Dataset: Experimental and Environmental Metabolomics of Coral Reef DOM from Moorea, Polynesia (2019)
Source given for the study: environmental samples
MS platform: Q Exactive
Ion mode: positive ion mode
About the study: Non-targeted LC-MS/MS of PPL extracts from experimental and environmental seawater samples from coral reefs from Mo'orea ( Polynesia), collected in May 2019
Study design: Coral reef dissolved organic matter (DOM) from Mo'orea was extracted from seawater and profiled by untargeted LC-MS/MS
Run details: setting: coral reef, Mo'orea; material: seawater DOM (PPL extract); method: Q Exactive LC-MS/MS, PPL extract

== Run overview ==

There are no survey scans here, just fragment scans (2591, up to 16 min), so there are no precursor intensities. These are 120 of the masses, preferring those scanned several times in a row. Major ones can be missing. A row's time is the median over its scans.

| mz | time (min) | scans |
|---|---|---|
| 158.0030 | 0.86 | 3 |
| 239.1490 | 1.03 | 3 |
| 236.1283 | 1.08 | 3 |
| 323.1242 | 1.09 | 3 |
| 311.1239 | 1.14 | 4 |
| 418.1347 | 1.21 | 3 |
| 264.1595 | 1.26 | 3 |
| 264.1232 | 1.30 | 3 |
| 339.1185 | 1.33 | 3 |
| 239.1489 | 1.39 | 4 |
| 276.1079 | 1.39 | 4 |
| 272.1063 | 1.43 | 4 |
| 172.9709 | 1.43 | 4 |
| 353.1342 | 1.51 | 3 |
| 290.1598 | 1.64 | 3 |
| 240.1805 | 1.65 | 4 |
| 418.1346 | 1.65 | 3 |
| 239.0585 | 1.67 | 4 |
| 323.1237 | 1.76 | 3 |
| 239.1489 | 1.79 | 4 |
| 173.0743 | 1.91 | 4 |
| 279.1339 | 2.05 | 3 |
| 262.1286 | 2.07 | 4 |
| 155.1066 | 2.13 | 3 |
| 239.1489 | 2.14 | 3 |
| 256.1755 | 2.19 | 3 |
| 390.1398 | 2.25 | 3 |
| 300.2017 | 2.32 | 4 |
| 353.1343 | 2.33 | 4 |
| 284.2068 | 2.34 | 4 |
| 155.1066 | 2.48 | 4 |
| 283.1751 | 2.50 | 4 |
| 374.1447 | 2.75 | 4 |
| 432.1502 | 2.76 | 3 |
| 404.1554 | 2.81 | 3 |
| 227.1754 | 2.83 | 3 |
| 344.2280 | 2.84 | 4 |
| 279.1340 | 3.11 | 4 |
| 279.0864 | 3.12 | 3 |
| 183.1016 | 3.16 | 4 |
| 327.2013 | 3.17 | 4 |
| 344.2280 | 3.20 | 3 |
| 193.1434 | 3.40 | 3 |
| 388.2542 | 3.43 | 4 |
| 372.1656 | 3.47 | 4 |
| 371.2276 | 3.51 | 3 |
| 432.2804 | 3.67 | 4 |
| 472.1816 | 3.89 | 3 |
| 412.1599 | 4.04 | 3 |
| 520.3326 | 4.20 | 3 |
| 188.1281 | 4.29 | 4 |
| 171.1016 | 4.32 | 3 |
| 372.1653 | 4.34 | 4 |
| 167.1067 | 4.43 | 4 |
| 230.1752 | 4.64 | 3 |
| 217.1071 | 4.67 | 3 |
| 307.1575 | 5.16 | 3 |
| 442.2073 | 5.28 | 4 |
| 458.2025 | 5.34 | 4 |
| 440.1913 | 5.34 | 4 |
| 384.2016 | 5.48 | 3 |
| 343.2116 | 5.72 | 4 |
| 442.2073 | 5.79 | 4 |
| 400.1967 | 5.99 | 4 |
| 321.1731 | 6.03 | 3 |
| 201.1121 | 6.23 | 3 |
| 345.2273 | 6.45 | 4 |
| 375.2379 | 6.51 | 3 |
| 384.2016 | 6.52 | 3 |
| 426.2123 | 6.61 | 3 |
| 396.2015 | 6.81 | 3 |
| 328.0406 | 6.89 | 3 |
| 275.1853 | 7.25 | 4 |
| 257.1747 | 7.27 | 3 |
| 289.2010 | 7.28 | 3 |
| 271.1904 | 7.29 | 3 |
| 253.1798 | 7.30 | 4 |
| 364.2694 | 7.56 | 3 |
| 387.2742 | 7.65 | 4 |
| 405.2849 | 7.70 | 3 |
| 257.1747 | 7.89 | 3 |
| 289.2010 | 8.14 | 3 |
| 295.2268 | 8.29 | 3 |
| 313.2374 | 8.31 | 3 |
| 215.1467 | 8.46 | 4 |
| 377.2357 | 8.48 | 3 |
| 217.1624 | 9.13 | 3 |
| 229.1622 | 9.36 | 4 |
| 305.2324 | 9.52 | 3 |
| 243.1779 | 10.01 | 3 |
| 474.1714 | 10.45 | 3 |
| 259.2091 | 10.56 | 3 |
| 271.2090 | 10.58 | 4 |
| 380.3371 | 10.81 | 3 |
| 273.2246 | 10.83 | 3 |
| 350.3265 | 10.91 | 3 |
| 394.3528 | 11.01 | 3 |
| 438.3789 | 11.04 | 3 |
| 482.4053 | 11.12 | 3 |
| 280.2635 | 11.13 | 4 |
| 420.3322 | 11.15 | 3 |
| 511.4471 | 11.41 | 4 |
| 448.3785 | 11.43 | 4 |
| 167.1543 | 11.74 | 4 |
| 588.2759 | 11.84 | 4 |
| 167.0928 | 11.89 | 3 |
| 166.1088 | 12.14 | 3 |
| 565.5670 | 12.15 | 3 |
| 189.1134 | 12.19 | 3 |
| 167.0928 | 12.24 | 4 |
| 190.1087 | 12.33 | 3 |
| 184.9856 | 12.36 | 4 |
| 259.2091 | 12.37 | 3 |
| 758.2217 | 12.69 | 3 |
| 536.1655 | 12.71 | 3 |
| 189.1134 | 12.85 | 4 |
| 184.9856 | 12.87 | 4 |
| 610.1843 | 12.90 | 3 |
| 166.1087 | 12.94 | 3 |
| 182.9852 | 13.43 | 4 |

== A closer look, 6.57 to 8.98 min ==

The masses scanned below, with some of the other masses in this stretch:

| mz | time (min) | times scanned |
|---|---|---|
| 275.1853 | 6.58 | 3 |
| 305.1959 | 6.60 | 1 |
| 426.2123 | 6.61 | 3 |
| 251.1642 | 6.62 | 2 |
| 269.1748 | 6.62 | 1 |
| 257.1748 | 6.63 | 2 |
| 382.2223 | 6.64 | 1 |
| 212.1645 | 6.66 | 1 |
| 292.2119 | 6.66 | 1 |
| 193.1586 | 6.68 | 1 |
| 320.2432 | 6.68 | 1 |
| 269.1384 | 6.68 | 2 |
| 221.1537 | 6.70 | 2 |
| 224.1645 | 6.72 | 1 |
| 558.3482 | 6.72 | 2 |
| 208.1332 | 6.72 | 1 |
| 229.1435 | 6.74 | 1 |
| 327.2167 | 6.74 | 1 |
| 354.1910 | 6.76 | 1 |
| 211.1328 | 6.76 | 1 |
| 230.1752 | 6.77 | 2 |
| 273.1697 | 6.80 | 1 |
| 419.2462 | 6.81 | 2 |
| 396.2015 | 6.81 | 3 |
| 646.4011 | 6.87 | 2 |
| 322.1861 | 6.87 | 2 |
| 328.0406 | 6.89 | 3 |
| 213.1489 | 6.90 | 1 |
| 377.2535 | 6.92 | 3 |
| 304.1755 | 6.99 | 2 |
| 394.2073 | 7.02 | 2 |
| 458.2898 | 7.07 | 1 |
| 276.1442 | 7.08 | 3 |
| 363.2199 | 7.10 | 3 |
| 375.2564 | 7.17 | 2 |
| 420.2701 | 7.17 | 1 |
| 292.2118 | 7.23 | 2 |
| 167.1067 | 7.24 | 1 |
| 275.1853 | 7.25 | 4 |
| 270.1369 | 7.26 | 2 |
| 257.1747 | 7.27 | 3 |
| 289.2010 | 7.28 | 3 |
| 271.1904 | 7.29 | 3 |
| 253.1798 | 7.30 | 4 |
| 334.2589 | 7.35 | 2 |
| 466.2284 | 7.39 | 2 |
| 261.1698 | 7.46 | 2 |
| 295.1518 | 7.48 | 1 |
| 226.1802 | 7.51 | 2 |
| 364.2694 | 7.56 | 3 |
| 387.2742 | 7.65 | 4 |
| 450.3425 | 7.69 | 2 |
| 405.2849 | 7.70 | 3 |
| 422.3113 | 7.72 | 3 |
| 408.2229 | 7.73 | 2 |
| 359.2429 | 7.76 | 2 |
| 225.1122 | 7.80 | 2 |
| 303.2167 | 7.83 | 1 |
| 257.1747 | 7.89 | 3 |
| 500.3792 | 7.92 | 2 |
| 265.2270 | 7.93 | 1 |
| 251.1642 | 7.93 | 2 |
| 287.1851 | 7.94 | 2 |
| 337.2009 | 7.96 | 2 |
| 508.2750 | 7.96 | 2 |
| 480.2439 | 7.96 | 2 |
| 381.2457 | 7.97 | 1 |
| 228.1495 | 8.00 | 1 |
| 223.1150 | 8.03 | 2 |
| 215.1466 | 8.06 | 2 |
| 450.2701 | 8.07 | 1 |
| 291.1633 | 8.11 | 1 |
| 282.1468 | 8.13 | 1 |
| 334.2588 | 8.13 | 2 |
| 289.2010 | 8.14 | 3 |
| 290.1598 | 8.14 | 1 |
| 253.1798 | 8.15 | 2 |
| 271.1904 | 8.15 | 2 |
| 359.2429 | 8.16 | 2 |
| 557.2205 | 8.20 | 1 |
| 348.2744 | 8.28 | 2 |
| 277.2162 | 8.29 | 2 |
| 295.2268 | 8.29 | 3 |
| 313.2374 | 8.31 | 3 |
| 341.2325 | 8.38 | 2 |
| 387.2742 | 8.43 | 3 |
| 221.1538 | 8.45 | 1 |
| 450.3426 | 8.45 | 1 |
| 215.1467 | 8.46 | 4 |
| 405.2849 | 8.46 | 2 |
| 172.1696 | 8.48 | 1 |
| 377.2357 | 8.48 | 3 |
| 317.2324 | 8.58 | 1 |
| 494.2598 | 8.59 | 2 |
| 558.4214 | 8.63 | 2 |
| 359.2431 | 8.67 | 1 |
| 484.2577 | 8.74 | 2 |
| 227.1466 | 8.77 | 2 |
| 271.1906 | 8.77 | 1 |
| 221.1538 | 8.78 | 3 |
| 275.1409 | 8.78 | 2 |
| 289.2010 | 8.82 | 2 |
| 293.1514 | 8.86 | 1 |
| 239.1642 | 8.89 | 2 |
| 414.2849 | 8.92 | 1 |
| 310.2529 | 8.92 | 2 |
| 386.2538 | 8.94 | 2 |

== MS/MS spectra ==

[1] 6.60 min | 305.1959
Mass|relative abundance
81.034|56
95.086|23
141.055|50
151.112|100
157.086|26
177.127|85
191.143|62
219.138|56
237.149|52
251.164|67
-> C15H29O6+; most likely C15H28O6 as [M+H]+. No structure assigned. Estimated probability 0.95.
Peak formulas, by exact mass:
- 81.034 = C5H5O+
- 95.086 = C7H11+
- 141.055 = C7H9O3+
- 151.112 = C10H15O+
- 157.086 = C8H13O3+ (C7H16O3 lost)
- 177.127 = C12H17O+
- 191.143 = C13H19O+
- 219.138 = C14H19O2+
- 237.149 = C14H21O3+
- 251.164 = C15H23O3+ (3 H2O lost)

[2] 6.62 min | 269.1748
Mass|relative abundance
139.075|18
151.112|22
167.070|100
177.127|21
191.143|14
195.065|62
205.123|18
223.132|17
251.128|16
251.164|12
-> Elutes with scan 1, and the two masses fit one molecule, C15H28O6, as [M+H]+ there and [M+H-2H2O]+ here. That would make the ion C15H25O4+.
Peak formulas, by exact mass:
- 139.075 = C8H11O2+ (C7H14O2 lost)
- 151.112 = C10H15O+ (C5H10O3 lost)
- 167.070 = C9H11O3+ (C6H14O lost)
- 177.127 = C12H17O+ (C3H8O3 lost)
- 191.143 = C13H19O+ (C2H6O3 lost)
- 205.123 = C13H17O2+
- 223.132 = C13H19O3+ (C2H6O lost)
- 251.164 = C15H23O3+ (H2O lost)

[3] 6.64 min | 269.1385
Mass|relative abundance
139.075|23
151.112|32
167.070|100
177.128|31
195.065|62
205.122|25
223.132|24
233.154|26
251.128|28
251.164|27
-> The ion is C14H21O5+. Estimated probability 1.00.
Peak formulas, by exact mass:
- 139.075 = C8H11O2+ (C6H10O3 lost)
- 151.112 = C10H15O+ (C4H6O4 lost)
- 167.070 = C9H11O3+ (C5H10O2 lost)
- 177.128 = C12H17O+ (C2H4O4 lost)
- 195.065 = C10H11O4+ (C4H10O lost)
- 205.122 = C13H17O2+ (CH2O2 + H2O lost)
- 223.132 = C13H19O3+ (CH2O2 lost)
- 251.128 = C14H19O4+ (H2O lost)

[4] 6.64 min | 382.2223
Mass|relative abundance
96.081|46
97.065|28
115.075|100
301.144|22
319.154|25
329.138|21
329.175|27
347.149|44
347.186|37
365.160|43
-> The ion is C20H32NO6+. Estimated probability 0.97.
Peak formulas, by exact mass:
- 97.065 = C6H9O+
- 115.075 = C6H11O2+
- 301.144 = C18H21O4+
- 319.154 = C18H23O5+
- 329.175 = C20H25O4+ (2 H2O + NH3 lost)
- 347.186 = C20H27O5+ (H2O + NH3 lost)

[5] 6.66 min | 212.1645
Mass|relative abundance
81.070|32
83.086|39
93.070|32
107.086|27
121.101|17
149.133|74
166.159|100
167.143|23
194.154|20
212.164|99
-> The ion is C12H22NO2+. Estimated probability 1.00.
Peak formulas, by exact mass:
- 81.070 = C6H9+ (C6H13NO2 lost)
- 83.086 = C6H11+ (C6H11NO2 lost)
- 93.070 = C7H9+ (C5H13NO2 lost)
- 107.086 = C8H11+ (C4H11NO2 lost)
- 121.101 = C9H13+ (C3H9NO2 lost)
- 149.133 = C11H17+ (CH5NO2 lost)
- 166.159 = C11H20N+ (CH2O2 lost)
- 167.143 = C11H19O+ (CH3NO lost)
- 194.154 = C12H20NO+ (H2O lost)
- 212.164 = C12H22NO2+ precursor

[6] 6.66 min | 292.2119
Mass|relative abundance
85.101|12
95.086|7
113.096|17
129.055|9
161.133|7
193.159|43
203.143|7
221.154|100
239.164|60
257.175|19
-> C14H30NO5+; most likely C14H26O5 as [M+NH4]+. No structure assigned. Estimated probability 0.99.
Peak formulas, by exact mass:
- 85.101 = C6H13+
- 95.086 = C7H11+
- 113.096 = C7H13O+ (C7H17NO4 lost)
- 129.055 = C6H9O3+
- 161.133 = C12H17+
- 193.159 = C13H21O+
- 203.143 = C14H19O+
- 221.154 = C14H21O2+
- 239.164 = C14H23O3+ (2 H2O + NH3 lost)
- 257.175 = C14H25O4+ (H2O + NH3 lost)

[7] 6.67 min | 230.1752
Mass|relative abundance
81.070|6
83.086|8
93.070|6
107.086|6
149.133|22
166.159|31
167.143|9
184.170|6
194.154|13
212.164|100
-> C12H24NO3+; most likely C12H23NO3 as [M+H]+. No structure assigned. Estimated probability 0.98. Class: Fatty Acyls.
Peak formulas, by exact mass:
- 81.070 = C6H9+ (C6H15NO3 lost)
- 83.086 = C6H11+ (C6H13NO3 lost)
- 93.070 = C7H9+
- 107.086 = C8H11+
- 149.133 = C11H17+
- 166.159 = C11H20N+ (CH2O2 + H2O lost)
- 167.143 = C11H19O+ (CH5NO2 lost)
- 184.170 = C11H22NO+ (CH2O2 lost)
- 194.154 = C12H20NO+ (2 H2O lost)
- 212.164 = C12H22NO2+ (H2O lost)
Chance of each structure for C12H23NO3 [M+H]+:
- 12-amino-12-oxododecanoic acid, NC(=O)CCCCCCCCCCC(=O)O (in silico), p=0.21
- other, p=0.79

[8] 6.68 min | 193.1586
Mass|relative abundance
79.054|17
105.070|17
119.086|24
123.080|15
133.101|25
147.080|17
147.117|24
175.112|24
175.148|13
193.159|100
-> The ion is C13H21O+. Estimated probability 1.00.
Peak formulas, by exact mass:
- 79.054 = C6H7+ (C7H14O lost)
- 105.070 = C8H9+ (C5H12O lost)
- 119.086 = C9H11+ (C4H10O lost)
- 123.080 = C8H11O+ (C5H10 lost)
- 133.101 = C10H13+ (C3H8O lost)
- 147.117 = C11H15+ (C2H6O lost)
- 175.148 = C13H19+ (H2O lost)
- 193.159 = C13H21O+ precursor

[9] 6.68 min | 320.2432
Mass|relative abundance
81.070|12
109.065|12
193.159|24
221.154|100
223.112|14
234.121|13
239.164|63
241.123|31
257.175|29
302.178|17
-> C16H34NO5+; most likely C16H30O5 as [M+NH4]+. No structure assigned. Estimated probability 0.91.
Peak formulas, by exact mass:
- 81.070 = C6H9+
- 109.065 = C7H9O+
- 193.159 = C13H21O+
- 221.154 = C14H21O2+
- 239.164 = C14H23O3+
- 257.175 = C14H25O4+

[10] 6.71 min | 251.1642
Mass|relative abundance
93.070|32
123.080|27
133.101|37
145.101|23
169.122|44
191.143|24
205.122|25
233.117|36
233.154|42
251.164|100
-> The ion is C15H23O3+. Estimated probability 1.00.
Peak formulas, by exact mass:
- 93.070 = C7H9+ (C8H14O3 lost)
- 123.080 = C8H11O+ (C7H12O2 lost)
- 133.101 = C10H13+ (C5H10O3 lost)
- 145.101 = C11H13+ (C4H10O3 lost)
- 169.122 = C10H17O2+ (C5H6O lost)
- 191.143 = C13H19O+ (C2H4O2 lost)
- 205.122 = C13H17O2+ (C2H6O lost)
- 233.154 = C15H21O2+ (H2O lost)
- 251.164 = C15H23O3+ precursor

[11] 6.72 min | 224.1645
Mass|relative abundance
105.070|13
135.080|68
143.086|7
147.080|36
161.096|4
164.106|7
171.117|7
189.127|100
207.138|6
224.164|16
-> The ion is C13H22NO2+. Estimated probability 0.99.
Peak formulas, by exact mass:
- 105.070 = C8H9+ (C5H13NO2 lost)
- 135.080 = C9H11O+ (C4H11NO lost)
- 143.086 = C11H11+
- 147.080 = C10H11O+
- 161.096 = C11H13O+
- 164.106 = C10H14NO+ (C3H8O lost)
- 171.117 = C13H15+ (2 H2O + NH3 lost)
- 189.127 = C13H17O+ (H2O + NH3 lost)
- 207.138 = C13H19O2+ (NH3 lost)
- 224.164 = C13H22NO2+ precursor

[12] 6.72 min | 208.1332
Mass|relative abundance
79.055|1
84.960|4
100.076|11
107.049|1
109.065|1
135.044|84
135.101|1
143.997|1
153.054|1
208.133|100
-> The ion is C12H18NO2+. Estimated probability 1.00. Class: Benzene and substituted derivatives.
Peak formulas, by exact mass:
- 100.076 = C5H10NO+ (C7H8O lost)
- 135.044 = C8H7O2+ (C4H11N lost)
- 208.133 = C12H18NO2+ precursor

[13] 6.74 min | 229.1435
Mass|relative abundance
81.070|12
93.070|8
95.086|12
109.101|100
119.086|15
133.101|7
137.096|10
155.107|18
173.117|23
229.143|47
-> C12H21O4+; most likely C12H20O4 as [M+H]+. No structure assigned. Estimated probability 0.91.
Peak formulas, by exact mass:
- 81.070 = C6H9+ (C6H12O4 lost)
- 93.070 = C7H9+ (C5H12O4 lost)
- 95.086 = C7H11+ (C5H10O4 lost)
- 109.101 = C8H13+ (C4H8O4 lost)
- 119.086 = C9H11+
- 133.101 = C10H13+
- 137.096 = C9H13O+ (C3H8O3 lost)
- 155.107 = C9H15O2+ (C3H6O2 lost)
- 173.117 = C9H17O3+ (C3H4O lost)
- 229.143 = C12H21O4+ precursor

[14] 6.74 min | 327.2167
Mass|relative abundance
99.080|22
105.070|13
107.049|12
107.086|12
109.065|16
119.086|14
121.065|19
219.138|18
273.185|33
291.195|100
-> C18H31O5+; most likely C18H30O5 as [M+H]+. No structure assigned. Estimated probability 0.84.
Peak formulas, by exact mass:
- 99.080 = C6H11O+
- 105.070 = C8H9+
- 107.049 = C7H7O+
- 107.086 = C8H11+
- 109.065 = C7H9O+
- 119.086 = C9H11+
- 121.065 = C8H9O+
- 273.185 = C18H25O2+ (3 H2O lost)
- 291.195 = C18H27O3+ (2 H2O lost)

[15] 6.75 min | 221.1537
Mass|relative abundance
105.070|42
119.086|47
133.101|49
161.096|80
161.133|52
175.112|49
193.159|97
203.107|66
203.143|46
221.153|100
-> The ion is C14H21O2+. Estimated probability 1.00.
Peak formulas, by exact mass:
- 105.070 = C8H9+ (C6H12O2 lost)
- 119.086 = C9H11+ (C5H10O2 lost)
- 133.101 = C10H13+ (C4H8O2 lost)
- 161.096 = C11H13O+ (C3H8O lost)
- 161.133 = C12H17+ (C2H4O2 lost)
- 175.112 = C12H15O+ (C2H6O lost)
- 193.159 = C13H21O+ (CO lost)
- 203.143 = C14H19O+ (H2O lost)
- 221.153 = C14H21O2+ precursor

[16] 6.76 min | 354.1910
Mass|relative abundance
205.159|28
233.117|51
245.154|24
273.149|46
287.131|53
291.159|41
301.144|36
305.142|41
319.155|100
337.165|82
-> C18H28NO6+; most likely C18H24O6 as [M+NH4]+. No structure assigned. Estimated probability 0.98.
Peak formulas, by exact mass:
- 205.159 = C14H21O+ (C4H7NO5 lost)
- 233.117 = C14H17O3+ (C4H11NO3 lost)
- 245.154 = C16H21O2+ (C2H7NO4 lost)
- 273.149 = C17H21O3+
- 291.159 = C17H23O4+ (CH5NO2 lost)
- 301.144 = C18H21O4+ (2 H2O + NH3 lost)
- 319.155 = C18H23O5+ (H2O + NH3 lost)
- 337.165 = C18H25O6+ (NH3 lost)

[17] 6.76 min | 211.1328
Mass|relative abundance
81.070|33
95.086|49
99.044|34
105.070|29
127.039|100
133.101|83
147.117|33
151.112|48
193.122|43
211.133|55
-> Appears at about the same time as scan 13, and the two masses fit one molecule, C12H20O4, as [M+H]+ there and [M+H-H2O]+ here. So this ion is probably C12H19O3+.
Peak formulas, by exact mass:
- 81.070 = C6H9+ (C6H10O3 lost)
- 95.086 = C7H11+ (C5H8O3 lost)
- 99.044 = C5H7O2+ (C7H12O lost)
- 105.070 = C8H9+ (C4H10O3 lost)
- 127.039 = C6H7O3+ (C6H12 lost)
- 133.101 = C10H13+ (C2H6O3 lost)
- 147.117 = C11H15+ (CH2O2 + H2O lost)
- 151.112 = C10H15O+ (C2H4O2 lost)
- 193.122 = C12H17O2+ (H2O lost)
- 211.133 = C12H19O3+ precursor

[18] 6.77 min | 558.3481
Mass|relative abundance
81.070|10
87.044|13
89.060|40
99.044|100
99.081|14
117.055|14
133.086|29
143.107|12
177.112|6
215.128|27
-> C25H52NO12+; most likely C25H48O12 as [M+NH4]+. No structure assigned. Estimated probability 0.95.
Peak formulas, by exact mass:
- 81.070 = C6H9+
- 87.044 = C4H7O2+
- 89.060 = C4H9O2+
- 99.044 = C5H7O2+
- 99.081 = C6H11O+
- 117.055 = C5H9O3+
- 133.086 = C6H13O3+
- 143.107 = C8H15O2+
- 177.112 = C8H17O4+
- 215.128 = C11H19O4+

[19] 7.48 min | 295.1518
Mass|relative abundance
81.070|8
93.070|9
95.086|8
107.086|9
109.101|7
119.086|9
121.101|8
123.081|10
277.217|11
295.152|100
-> The ion is C14H24NaO5+. This ion alone may not settle the call. Estimated probability 0.98.
Peak formulas, by exact mass:
- 81.070 = C6H9+
- 93.070 = C7H9+
- 95.086 = C7H11+
- 107.086 = C8H11+ (C6H13NaO5 lost)
- 109.101 = C8H13+ (C6H11NaO5 lost)
- 119.086 = C9H11+
- 121.101 = C9H13+ (C5H11NaO5 lost)
- 123.081 = C8H11O+ (C6H13NaO4 lost)
- 295.152 = C14H24NaO5+ precursor

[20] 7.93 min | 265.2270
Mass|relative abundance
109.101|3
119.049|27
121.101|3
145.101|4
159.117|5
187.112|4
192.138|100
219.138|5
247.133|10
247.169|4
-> Formula candidates: C16H29N2O+, score 0.18.

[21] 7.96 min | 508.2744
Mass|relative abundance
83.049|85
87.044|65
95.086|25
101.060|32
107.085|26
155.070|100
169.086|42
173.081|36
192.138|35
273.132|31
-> Best ion formula, uncertain: C23H42NO11+. This scan alone may not settle the call. Estimated probability 0.87.
Peak formulas, by exact mass:
- 83.049 = C5H7O+
- 87.044 = C4H7O2+
- 95.086 = C7H11+
- 101.060 = C5H9O2+
- 107.085 = C8H11+
- 155.070 = C8H11O3+
- 169.086 = C9H13O3+
- 173.081 = C8H13O4+
- 192.138 = C12H18NO+

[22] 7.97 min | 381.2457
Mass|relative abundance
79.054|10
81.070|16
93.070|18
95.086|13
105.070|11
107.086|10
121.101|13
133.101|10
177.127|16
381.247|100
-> Formula candidates: C22H37O3S+, score 0.53. Under C22H37O3S+: fragment formulas: 177.127 C12H17O+, 133.101 C10H13+, 121.101 C9H13+, 107.086 C8H11+, 105.070 C8H9+, 95.086 C7H11+, 93.070 C7H9+, 81.070 C6H9+, 79.054 C6H7+.

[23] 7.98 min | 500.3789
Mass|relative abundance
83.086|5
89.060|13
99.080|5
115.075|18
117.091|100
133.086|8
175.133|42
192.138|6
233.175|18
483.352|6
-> Likely PPG (8), CC(O)COC(C)COC(C)COC(C)COC(C)COC(C)COC(C)COC(C)CO (C24H50O9, [M+NH4]+). Estimated probability 0.74. Class: Organooxygen compounds.
Peak formulas, by exact mass:
- 83.086 = C6H11+
- 89.060 = C4H9O2+ (piece *COC(C)CO)
- 99.080 = C6H11O+
- 115.075 = C6H11O2+
- 117.091 = C6H13O2+
- 133.086 = C6H13O3+
- 175.133 = C9H19O3+
- 192.138 = C12H18NO+
- 233.175 = C12H25O4+
- 483.352 = C24H51O9+ (NH3 lost)
Chance of each structure for C24H50O9 [M+NH4]+:
- PPG (8), CC(O)COC(C)COC(C)COC(C)COC(C)COC(C)COC(C)COC(C)CO, p=0.74
- OCCCOCCCOCCCOCCCOCCCOCCCOCCCOCCCO, p=0.05
- CC(O)COC(C)COC(C)COC(C)COCC(C)OCC(C)OCC(C)OCC(C)O, p=0.04
- other, p=0.17

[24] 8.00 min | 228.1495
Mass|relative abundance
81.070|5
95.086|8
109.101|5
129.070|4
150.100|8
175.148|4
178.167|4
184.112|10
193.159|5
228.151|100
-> Best ion formula, uncertain: C14H18N3+.

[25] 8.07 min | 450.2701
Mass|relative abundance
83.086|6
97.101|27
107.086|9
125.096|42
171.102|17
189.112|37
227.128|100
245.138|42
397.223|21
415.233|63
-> Best ion formula, uncertain: C21H40NO9+.
Peak formulas, by exact mass:
- 83.086 = C6H11+
- 97.101 = C7H13+
- 107.086 = C8H11+
- 125.096 = C8H13O+
- 171.102 = C9H15O3+
- 189.112 = C9H17O4+
- 227.128 = C12H19O4+
- 245.138 = C12H21O5+
- 397.223 = C21H33O7+ (2 H2O + NH3 lost)
- 415.233 = C21H35O8+ (H2O + NH3 lost)

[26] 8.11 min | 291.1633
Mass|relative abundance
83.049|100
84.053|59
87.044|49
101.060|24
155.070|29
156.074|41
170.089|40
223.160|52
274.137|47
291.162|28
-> Best ion formula, uncertain: C13H24NO6+. What was isolated is the M+1 isotope of that ion.

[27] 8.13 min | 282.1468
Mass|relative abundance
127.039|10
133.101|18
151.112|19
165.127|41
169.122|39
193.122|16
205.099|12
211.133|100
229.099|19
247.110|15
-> Losses from the precursor: H2O + NH3 to 247.110. Formula candidates: C11H25NO5P+, score 0.64. If right, neutral C11H24NO5P, [M+H]+. Under C11H25NO5P+: assigned product ions: 247.110 C11H20O4P+, 229.099 C11H18O3P+, 205.099 C9H18O3P+, 169.122 C10H17O2+, 151.112 C10H15O+, 133.101 C10H13+.

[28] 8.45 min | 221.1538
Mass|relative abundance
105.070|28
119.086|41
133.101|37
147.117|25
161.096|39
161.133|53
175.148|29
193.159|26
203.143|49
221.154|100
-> The ion is C14H21O2+. Estimated probability 0.99.
Peak formulas, by exact mass:
- 105.070 = C8H9+ (C6H12O2 lost)
- 119.086 = C9H11+ (C5H10O2 lost)
- 133.101 = C10H13+ (C4H8O2 lost)
- 147.117 = C11H15+ (C3H6O2 lost)
- 161.096 = C11H13O+ (C3H8O lost)
- 161.133 = C12H17+ (C2H4O2 lost)
- 175.148 = C13H19+ (CH2O2 lost)
- 193.159 = C13H21O+ (CO lost)
- 203.143 = C14H19O+ (H2O lost)
- 221.154 = C14H21O2+ precursor

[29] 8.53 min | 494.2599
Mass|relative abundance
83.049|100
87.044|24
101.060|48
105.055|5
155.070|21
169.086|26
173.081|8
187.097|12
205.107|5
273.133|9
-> C22H40NO11+; most likely C22H36O11 as [M+NH4]+. No structure assigned. Estimated probability 0.99.
Peak formulas, by exact mass:
- 83.049 = C5H7O+
- 87.044 = C4H7O2+
- 101.060 = C5H9O2+
- 105.055 = C4H9O3+
- 155.070 = C8H11O3+
- 169.086 = C9H13O3+
- 173.081 = C8H13O4+
- 187.097 = C9H15O4+
- 205.107 = C9H17O5+
- 273.133 = C13H21O6+

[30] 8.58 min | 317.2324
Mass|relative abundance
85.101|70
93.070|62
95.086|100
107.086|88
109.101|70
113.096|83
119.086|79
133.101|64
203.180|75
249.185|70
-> C17H33O5+; most likely C17H32O5 as [M+H]+. No structure assigned. Estimated probability 0.87.
Peak formulas, by exact mass:
- 85.101 = C6H13+
- 93.070 = C7H9+
- 95.086 = C7H11+
- 107.086 = C8H11+
- 109.101 = C8H13+
- 113.096 = C7H13O+
- 119.086 = C9H11+
- 133.101 = C10H13+
- 203.180 = C15H23+
- 249.185 = C16H25O2+

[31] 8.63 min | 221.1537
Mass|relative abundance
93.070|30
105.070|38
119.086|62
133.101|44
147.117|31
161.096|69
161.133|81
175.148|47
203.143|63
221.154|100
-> The ion is C14H21O2+. Estimated probability 0.99.
Peak formulas, by exact mass:
- 93.070 = C7H9+ (C7H12O2 lost)
- 105.070 = C8H9+ (C6H12O2 lost)
- 119.086 = C9H11+ (C5H10O2 lost)
- 133.101 = C10H13+ (C4H8O2 lost)
- 147.117 = C11H15+ (C3H6O2 lost)
- 161.096 = C11H13O+ (C3H8O lost)
- 161.133 = C12H17+ (C2H4O2 lost)
- 175.148 = C13H19+ (CH2O2 lost)
- 203.143 = C14H19O+ (H2O lost)
- 221.154 = C14H21O2+ precursor

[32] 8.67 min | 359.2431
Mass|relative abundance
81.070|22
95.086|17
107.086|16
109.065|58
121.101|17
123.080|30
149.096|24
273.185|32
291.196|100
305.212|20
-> C19H35O6+; most likely C19H34O6 as [M+H]+. No structure assigned. Estimated probability 0.95. Class: Fatty Acyls.
Peak formulas, by exact mass:
- 81.070 = C6H9+
- 95.086 = C7H11+
- 107.086 = C8H11+
- 109.065 = C7H9O+
- 121.101 = C9H13+
- 123.080 = C8H11O+
- 149.096 = C10H13O+
- 273.185 = C18H25O2+
- 291.196 = C18H27O3+
- 305.212 = C19H29O3+ (3 H2O lost)

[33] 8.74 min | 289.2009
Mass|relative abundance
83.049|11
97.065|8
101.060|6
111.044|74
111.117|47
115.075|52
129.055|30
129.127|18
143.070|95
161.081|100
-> C15H29O5+; most likely C15H28O5 as [M+H]+. No structure assigned. Estimated probability 0.99.
Peak formulas, by exact mass:
- 83.049 = C5H7O+
- 97.065 = C6H9O+ (C9H20O4 lost)
- 101.060 = C5H9O2+ (C10H20O3 lost)
- 111.044 = C6H7O2+
- 111.117 = C8H15+ (C7H14O5 lost)
- 115.075 = C6H11O2+ (C9H18O3 lost)
- 129.055 = C6H9O3+ (C9H20O2 lost)
- 129.127 = C8H17O+ (C7H12O4 lost)
- 143.070 = C7H11O3+ (C8H18O2 lost)
- 161.081 = C7H13O4+ (C8H16O lost)
Chance of each structure for C15H28O5 [M+H]+:
- O=C(O)CCCCCC(=O)OCCCCCCCCO (in silico), p=0.09
- COC(=O)CCCCC(=O)OCCCCCCCCO (in silico), p=0.06
- other, p=0.85

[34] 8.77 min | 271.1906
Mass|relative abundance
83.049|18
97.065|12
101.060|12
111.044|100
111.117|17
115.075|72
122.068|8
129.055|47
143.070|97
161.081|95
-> Comes out with scan 33, and together they fit one molecule, C15H28O5, as [M+H]+ there and [M+H-H2O]+ here. The ion is then C15H27O4+.
Peak formulas, by exact mass:
- 83.049 = C5H7O+ (C10H20O3 lost)
- 97.065 = C6H9O+ (C9H18O3 lost)
- 101.060 = C5H9O2+ (C10H18O2 lost)
- 111.044 = C6H7O2+ (C9H20O2 lost)
- 111.117 = C8H15+ (C7H12O4 lost)
- 115.075 = C6H11O2+ (C9H16O2 lost)
- 129.055 = C6H9O3+ (C9H18O lost)
- 143.070 = C7H11O3+ (C8H16O lost)
- 161.081 = C7H13O4+ (C8H14 lost)

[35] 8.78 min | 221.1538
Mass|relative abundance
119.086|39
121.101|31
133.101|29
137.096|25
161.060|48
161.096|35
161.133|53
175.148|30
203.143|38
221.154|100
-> The ion is C14H21O2+. May be an in-source fragment. Estimated probability 0.99.
Peak formulas, by exact mass:
- 119.086 = C9H11+ (C5H10O2 lost)
- 121.101 = C9H13+ (C5H8O2 lost)
- 133.101 = C10H13+ (C4H8O2 lost)
- 137.096 = C9H13O+ (C5H8O lost)
- 161.096 = C11H13O+ (C3H8O lost)
- 161.133 = C12H17+ (C2H4O2 lost)
- 175.148 = C13H19+ (CH2O2 lost)
- 203.143 = C14H19O+ (H2O lost)
- 221.154 = C14H21O2+ precursor

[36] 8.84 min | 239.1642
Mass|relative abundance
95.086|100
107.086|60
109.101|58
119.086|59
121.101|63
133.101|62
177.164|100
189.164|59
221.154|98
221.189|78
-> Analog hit: 11-Hydroxydrim-7-en-6-one | CC1=CC(=O)C2C(C)(C)CCCC2(C)C1CO | [M+H]+ | delta +1.9793 | +O -CH2. (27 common, 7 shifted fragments) That gives C14H22O3 ([M+H]+). The formula is firmer than the structure.
Peak formulas, by exact mass:
- 95.086 = C7H11+ (C7H12O3 lost)
- 107.086 = C8H11+ (C6H12O3 lost)
- 109.101 = C8H13+ (C6H10O3 lost)
- 119.086 = C9H11+ (C5H12O3 lost)
- 121.101 = C9H13+ (C5H10O3 lost)
- 133.101 = C10H13+ (C4H10O3 lost)
- 177.164 = C13H21+ (CH2O3 lost)
- 221.154 = C14H21O2+ (H2O lost)

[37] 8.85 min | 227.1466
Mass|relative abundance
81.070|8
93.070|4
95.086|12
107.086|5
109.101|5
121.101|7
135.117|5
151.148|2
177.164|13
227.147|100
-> The ion is C13H23OS+. Estimated probability 0.95.
Peak formulas, by exact mass:
- 81.070 = C6H9+ (C7H14OS lost)
- 93.070 = C7H9+ (C6H14OS lost)
- 95.086 = C7H11+ (C6H12OS lost)
- 107.086 = C8H11+ (C5H12OS lost)
- 109.101 = C8H13+ (C5H10OS lost)
- 121.101 = C9H13+ (C4H10OS lost)
- 135.117 = C10H15+ (C3H8OS lost)
- 151.148 = C11H19+ (C2H4OS lost)
- 177.164 = C13H21+ (H2OS lost)
- 227.147 = C13H23OS+ precursor

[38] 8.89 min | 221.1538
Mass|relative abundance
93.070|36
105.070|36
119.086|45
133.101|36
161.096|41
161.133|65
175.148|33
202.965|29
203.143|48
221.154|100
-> The ion is C14H21O2+. May be an in-source fragment. Estimated probability 0.99.
Peak formulas, by exact mass:
- 93.070 = C7H9+ (C7H12O2 lost)
- 105.070 = C8H9+ (C6H12O2 lost)
- 119.086 = C9H11+ (C5H10O2 lost)
- 133.101 = C10H13+ (C4H8O2 lost)
- 161.096 = C11H13O+ (C3H8O lost)
- 161.133 = C12H17+ (C2H4O2 lost)
- 175.148 = C13H19+ (CH2O2 lost)
- 203.143 = C14H19O+ (H2O lost)
- 221.154 = C14H21O2+ precursor

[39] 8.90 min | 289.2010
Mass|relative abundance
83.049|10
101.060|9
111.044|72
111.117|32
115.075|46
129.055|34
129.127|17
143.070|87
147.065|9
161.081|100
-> C15H29O5+; most likely C15H28O5 as [M+H]+. No structure assigned. Estimated probability 0.99.
Peak formulas, by exact mass:
- 83.049 = C5H7O+
- 101.060 = C5H9O2+ (C10H20O3 lost)
- 111.044 = C6H7O2+
- 111.117 = C8H15+ (C7H14O5 lost)
- 115.075 = C6H11O2+ (C9H18O3 lost)
- 129.055 = C6H9O3+ (C9H20O2 lost)
- 129.127 = C8H17O+ (C7H12O4 lost)
- 143.070 = C7H11O3+ (C8H18O2 lost)
- 147.065 = C6H11O4+ (C9H18O lost)
- 161.081 = C7H13O4+ (C8H16O lost)
Chance of each structure for C15H28O5 [M+H]+:
- O=C(O)CCCCCC(=O)OCCCCCCCCO (in silico), p=0.09
- COC(=O)CCCCC(=O)OCCCCCCCCO (in silico), p=0.06
- other, p=0.85

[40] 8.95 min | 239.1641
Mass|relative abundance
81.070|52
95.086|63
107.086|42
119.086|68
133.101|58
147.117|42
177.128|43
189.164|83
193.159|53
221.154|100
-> The ion is C14H23O3+. Estimated probability 1.00.
Peak formulas, by exact mass:
- 81.070 = C6H9+ (C8H14O3 lost)
- 95.086 = C7H11+ (C7H12O3 lost)
- 107.086 = C8H11+ (C6H12O3 lost)
- 119.086 = C9H11+ (C5H12O3 lost)
- 133.101 = C10H13+ (C4H10O3 lost)
- 147.117 = C11H15+ (C3H8O3 lost)
- 177.128 = C12H17O+ (C2H6O2 lost)
- 193.159 = C13H21O+ (CH2O2 lost)
- 221.154 = C14H21O2+ (H2O lost)

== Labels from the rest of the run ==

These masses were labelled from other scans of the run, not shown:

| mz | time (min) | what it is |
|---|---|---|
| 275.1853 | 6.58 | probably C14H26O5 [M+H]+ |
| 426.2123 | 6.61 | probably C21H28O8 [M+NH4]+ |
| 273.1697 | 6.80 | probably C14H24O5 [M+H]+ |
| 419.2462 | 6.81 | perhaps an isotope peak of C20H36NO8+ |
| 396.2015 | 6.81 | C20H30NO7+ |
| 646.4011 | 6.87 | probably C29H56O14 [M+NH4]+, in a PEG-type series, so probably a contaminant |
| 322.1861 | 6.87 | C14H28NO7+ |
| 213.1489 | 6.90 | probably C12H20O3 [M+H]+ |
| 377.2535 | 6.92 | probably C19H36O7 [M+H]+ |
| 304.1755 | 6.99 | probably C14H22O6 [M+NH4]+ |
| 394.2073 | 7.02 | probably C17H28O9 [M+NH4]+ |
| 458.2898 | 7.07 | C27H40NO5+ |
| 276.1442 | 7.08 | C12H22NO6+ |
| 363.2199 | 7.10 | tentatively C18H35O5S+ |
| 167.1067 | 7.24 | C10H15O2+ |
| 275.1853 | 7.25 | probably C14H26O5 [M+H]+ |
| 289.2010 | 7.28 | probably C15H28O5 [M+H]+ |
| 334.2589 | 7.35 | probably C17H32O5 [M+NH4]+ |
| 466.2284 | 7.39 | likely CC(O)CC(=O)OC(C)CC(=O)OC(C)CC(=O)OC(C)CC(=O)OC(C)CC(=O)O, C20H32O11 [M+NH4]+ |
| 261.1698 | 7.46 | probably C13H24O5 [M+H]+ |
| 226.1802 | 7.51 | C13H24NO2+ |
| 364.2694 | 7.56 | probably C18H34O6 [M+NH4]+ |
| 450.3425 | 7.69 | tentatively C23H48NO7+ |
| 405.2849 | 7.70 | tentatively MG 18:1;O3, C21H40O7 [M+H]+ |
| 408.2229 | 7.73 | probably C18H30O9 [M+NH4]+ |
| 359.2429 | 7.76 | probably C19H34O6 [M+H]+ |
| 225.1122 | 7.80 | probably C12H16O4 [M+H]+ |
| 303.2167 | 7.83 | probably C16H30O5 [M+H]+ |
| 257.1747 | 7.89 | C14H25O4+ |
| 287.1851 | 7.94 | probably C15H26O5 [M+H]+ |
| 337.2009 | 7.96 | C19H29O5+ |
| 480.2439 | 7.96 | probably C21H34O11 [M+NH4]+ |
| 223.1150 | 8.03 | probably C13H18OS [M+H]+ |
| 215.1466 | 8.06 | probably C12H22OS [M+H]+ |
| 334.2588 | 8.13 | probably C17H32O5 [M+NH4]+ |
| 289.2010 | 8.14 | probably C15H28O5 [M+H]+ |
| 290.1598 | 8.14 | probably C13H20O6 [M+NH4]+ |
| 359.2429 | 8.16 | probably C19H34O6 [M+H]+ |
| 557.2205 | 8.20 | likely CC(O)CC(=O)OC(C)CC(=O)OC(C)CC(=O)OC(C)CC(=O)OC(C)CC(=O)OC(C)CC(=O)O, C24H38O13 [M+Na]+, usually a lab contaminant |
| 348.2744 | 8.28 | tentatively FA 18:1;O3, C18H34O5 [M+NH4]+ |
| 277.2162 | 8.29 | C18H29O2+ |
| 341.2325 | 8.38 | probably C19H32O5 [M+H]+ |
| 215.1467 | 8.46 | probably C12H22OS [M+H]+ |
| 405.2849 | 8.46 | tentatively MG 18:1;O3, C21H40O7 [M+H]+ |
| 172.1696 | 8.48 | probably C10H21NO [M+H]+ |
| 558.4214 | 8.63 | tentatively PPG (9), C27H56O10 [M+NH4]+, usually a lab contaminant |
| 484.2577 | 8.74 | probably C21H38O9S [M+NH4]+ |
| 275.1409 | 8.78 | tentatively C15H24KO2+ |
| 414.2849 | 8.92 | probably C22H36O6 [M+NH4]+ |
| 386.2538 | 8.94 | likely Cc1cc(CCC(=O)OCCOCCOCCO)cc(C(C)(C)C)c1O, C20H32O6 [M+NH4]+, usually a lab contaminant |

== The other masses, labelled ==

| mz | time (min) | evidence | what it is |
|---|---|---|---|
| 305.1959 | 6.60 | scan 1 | probably C15H28O6 [M+H]+ |
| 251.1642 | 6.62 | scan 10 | C15H23O3+ |
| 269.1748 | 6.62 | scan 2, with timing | probably [M+H-2H2O]+ of the molecule that gives 305.1959 (C15H28O6) |
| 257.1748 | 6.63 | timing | probably [M+H-H2O]+ of the molecule that gives 292.2119 (C14H26O5) |
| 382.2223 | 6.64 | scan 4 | C20H32NO6+ |
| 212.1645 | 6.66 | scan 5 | C12H22NO2+ |
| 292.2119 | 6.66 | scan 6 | probably C14H26O5 [M+NH4]+ |
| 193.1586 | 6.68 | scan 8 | C13H21O+ |
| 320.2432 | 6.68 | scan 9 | probably C16H30O5 [M+NH4]+ |
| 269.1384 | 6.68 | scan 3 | C14H21O5+ |
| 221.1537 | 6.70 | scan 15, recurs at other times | C14H21O2+ (perhaps background, or a peak's tail) |
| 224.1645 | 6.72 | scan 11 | C13H22NO2+ |
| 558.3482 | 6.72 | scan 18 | probably C25H48O12 [M+NH4]+, in a PEG-type series, so probably a contaminant |
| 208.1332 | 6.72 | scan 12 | C12H18NO2+ |
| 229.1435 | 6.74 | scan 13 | probably C12H20O4 [M+H]+ |
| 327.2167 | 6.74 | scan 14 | probably C18H30O5 [M+H]+ |
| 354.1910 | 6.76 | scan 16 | probably C18H24O6 [M+NH4]+ |
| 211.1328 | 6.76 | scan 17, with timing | probably [M+H-H2O]+ of the molecule that gives 229.1435 (C12H20O4) |
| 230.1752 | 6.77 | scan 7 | probably C12H23NO3 [M+H]+ |
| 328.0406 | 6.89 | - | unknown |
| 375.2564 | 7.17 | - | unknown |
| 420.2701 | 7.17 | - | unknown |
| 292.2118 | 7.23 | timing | probably [M+NH4]+ of the molecule that gives 275.1853 (C14H26O5) |
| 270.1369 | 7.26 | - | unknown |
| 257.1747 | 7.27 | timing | probably [M+H-H2O]+ of the molecule that gives 275.1853 (C14H26O5) |
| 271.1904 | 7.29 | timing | probably [M+H-H2O]+ of the molecule that gives 289.2010 (C15H28O5) |
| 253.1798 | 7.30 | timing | probably [M+H-2H2O]+ of the molecule that gives 289.2010 (C15H28O5) |
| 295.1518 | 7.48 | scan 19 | probably C14H24NaO5+ |
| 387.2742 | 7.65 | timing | probably [M+H-H2O]+ of the molecule that gives 405.2849 (tentatively MG 18:1;O3) |
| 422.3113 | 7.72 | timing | probably [M+NH4]+ of the molecule that gives 405.2849 (tentatively MG 18:1;O3) |
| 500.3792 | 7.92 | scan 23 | likely PPG (8), C24H50O9 [M+NH4]+, usually a lab contaminant |
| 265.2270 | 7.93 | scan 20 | unknown |
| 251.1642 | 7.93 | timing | probably [M+H-2H2O]+ of the molecule that gives 287.1851 (C15H26O5) |
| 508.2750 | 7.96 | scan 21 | tentatively C23H42NO11+ |
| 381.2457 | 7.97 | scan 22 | unknown |
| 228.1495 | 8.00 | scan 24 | tentatively C14H18N3+ |
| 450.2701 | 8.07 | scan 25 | tentatively C21H40NO9+ |
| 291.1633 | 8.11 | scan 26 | perhaps an isotope peak of C13H24NO6+ |
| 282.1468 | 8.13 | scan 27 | unknown |
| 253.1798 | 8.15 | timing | probably [M+H-2H2O]+ of the molecule that gives 289.2010 (C15H28O5) |
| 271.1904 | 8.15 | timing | probably [M+H-H2O]+ of the molecule that gives 289.2010 (C15H28O5) |
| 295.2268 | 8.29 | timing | probably [M+H-2H2O]+ of the molecule that gives 348.2744 (tentatively FA 18:1;O3) |
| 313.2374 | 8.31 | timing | probably [M+H-H2O]+ of the molecule that gives 348.2744 (tentatively FA 18:1;O3) |
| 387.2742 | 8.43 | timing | probably [M+H-H2O]+ of the molecule that gives 405.2849 (tentatively MG 18:1;O3) |
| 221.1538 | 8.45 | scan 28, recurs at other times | C14H21O2+ (perhaps background, or a peak's tail) |
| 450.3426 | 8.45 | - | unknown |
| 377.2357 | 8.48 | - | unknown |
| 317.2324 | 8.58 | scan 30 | probably C17H32O5 [M+H]+ |
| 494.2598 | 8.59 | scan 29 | probably C22H36O11 [M+NH4]+ |
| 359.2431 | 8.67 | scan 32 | probably C19H34O6 [M+H]+ |
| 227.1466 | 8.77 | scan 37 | C13H23OS+ |
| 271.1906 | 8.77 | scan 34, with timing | probably [M+H-H2O]+ of the molecule that gives 289.2010 (C15H28O5) |
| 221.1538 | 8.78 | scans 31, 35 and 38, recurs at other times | C14H21O2+ (perhaps background, or a peak's tail) |
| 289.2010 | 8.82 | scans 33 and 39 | probably C15H28O5 [M+H]+ |
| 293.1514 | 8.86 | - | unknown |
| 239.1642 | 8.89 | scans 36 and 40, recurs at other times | probably C14H22O3 [M+H]+ (perhaps background, or a peak's tail) |
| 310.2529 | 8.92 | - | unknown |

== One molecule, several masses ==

- At 6.60 min, 2 masses probably come from one molecule, C15H28O6: 305.1959 [M+H]+ and 269.1748 [M+H-2H2O]+.
- At 6.66 min, 2 masses probably come from one molecule, C14H26O5: 292.2119 [M+NH4]+ and 257.1748 [M+H-H2O]+.
- At 6.74 min, 2 masses probably come from one molecule, C12H20O4: 229.1435 [M+H]+ and 211.1328 [M+H-H2O]+.
- At 7.25 min, 3 masses probably come from one molecule, C14H26O5: 275.1853 [M+H]+, 292.2118 [M+NH4]+ and 257.1747 [M+H-H2O]+.
- At 7.28 min, 3 masses probably come from one molecule, C15H28O5: 289.2010 [M+H]+, 271.1904 [M+H-H2O]+ and 253.1798 [M+H-2H2O]+.
- At 7.70 min, 3 masses probably come from one molecule, tentatively MG 18:1;O3 (C21H40O7): 405.2849 [M+H]+, 422.3113 [M+NH4]+ and 387.2742 [M+H-H2O]+.
- At 7.94 min, 2 masses probably come from one molecule, C15H26O5: 287.1851 [M+H]+ and 251.1642 [M+H-2H2O]+.
- At 8.14 min, 3 masses probably come from one molecule, C15H28O5: 289.2010 [M+H]+, 271.1904 [M+H-H2O]+ and 253.1798 [M+H-2H2O]+.
- At 8.28 min, 3 masses probably come from one molecule, tentatively FA 18:1;O3 (C18H34O5): 348.2744 [M+NH4]+, 313.2374 [M+H-H2O]+ and 295.2268 [M+H-2H2O]+.
- At 8.46 min, 2 masses probably come from one molecule, tentatively MG 18:1;O3 (C21H40O7): 405.2849 [M+H]+ and 387.2742 [M+H-H2O]+.
- At 8.82 min, 2 masses probably come from one molecule, C15H28O5: 289.2010 [M+H]+ and 271.1906 [M+H-H2O]+.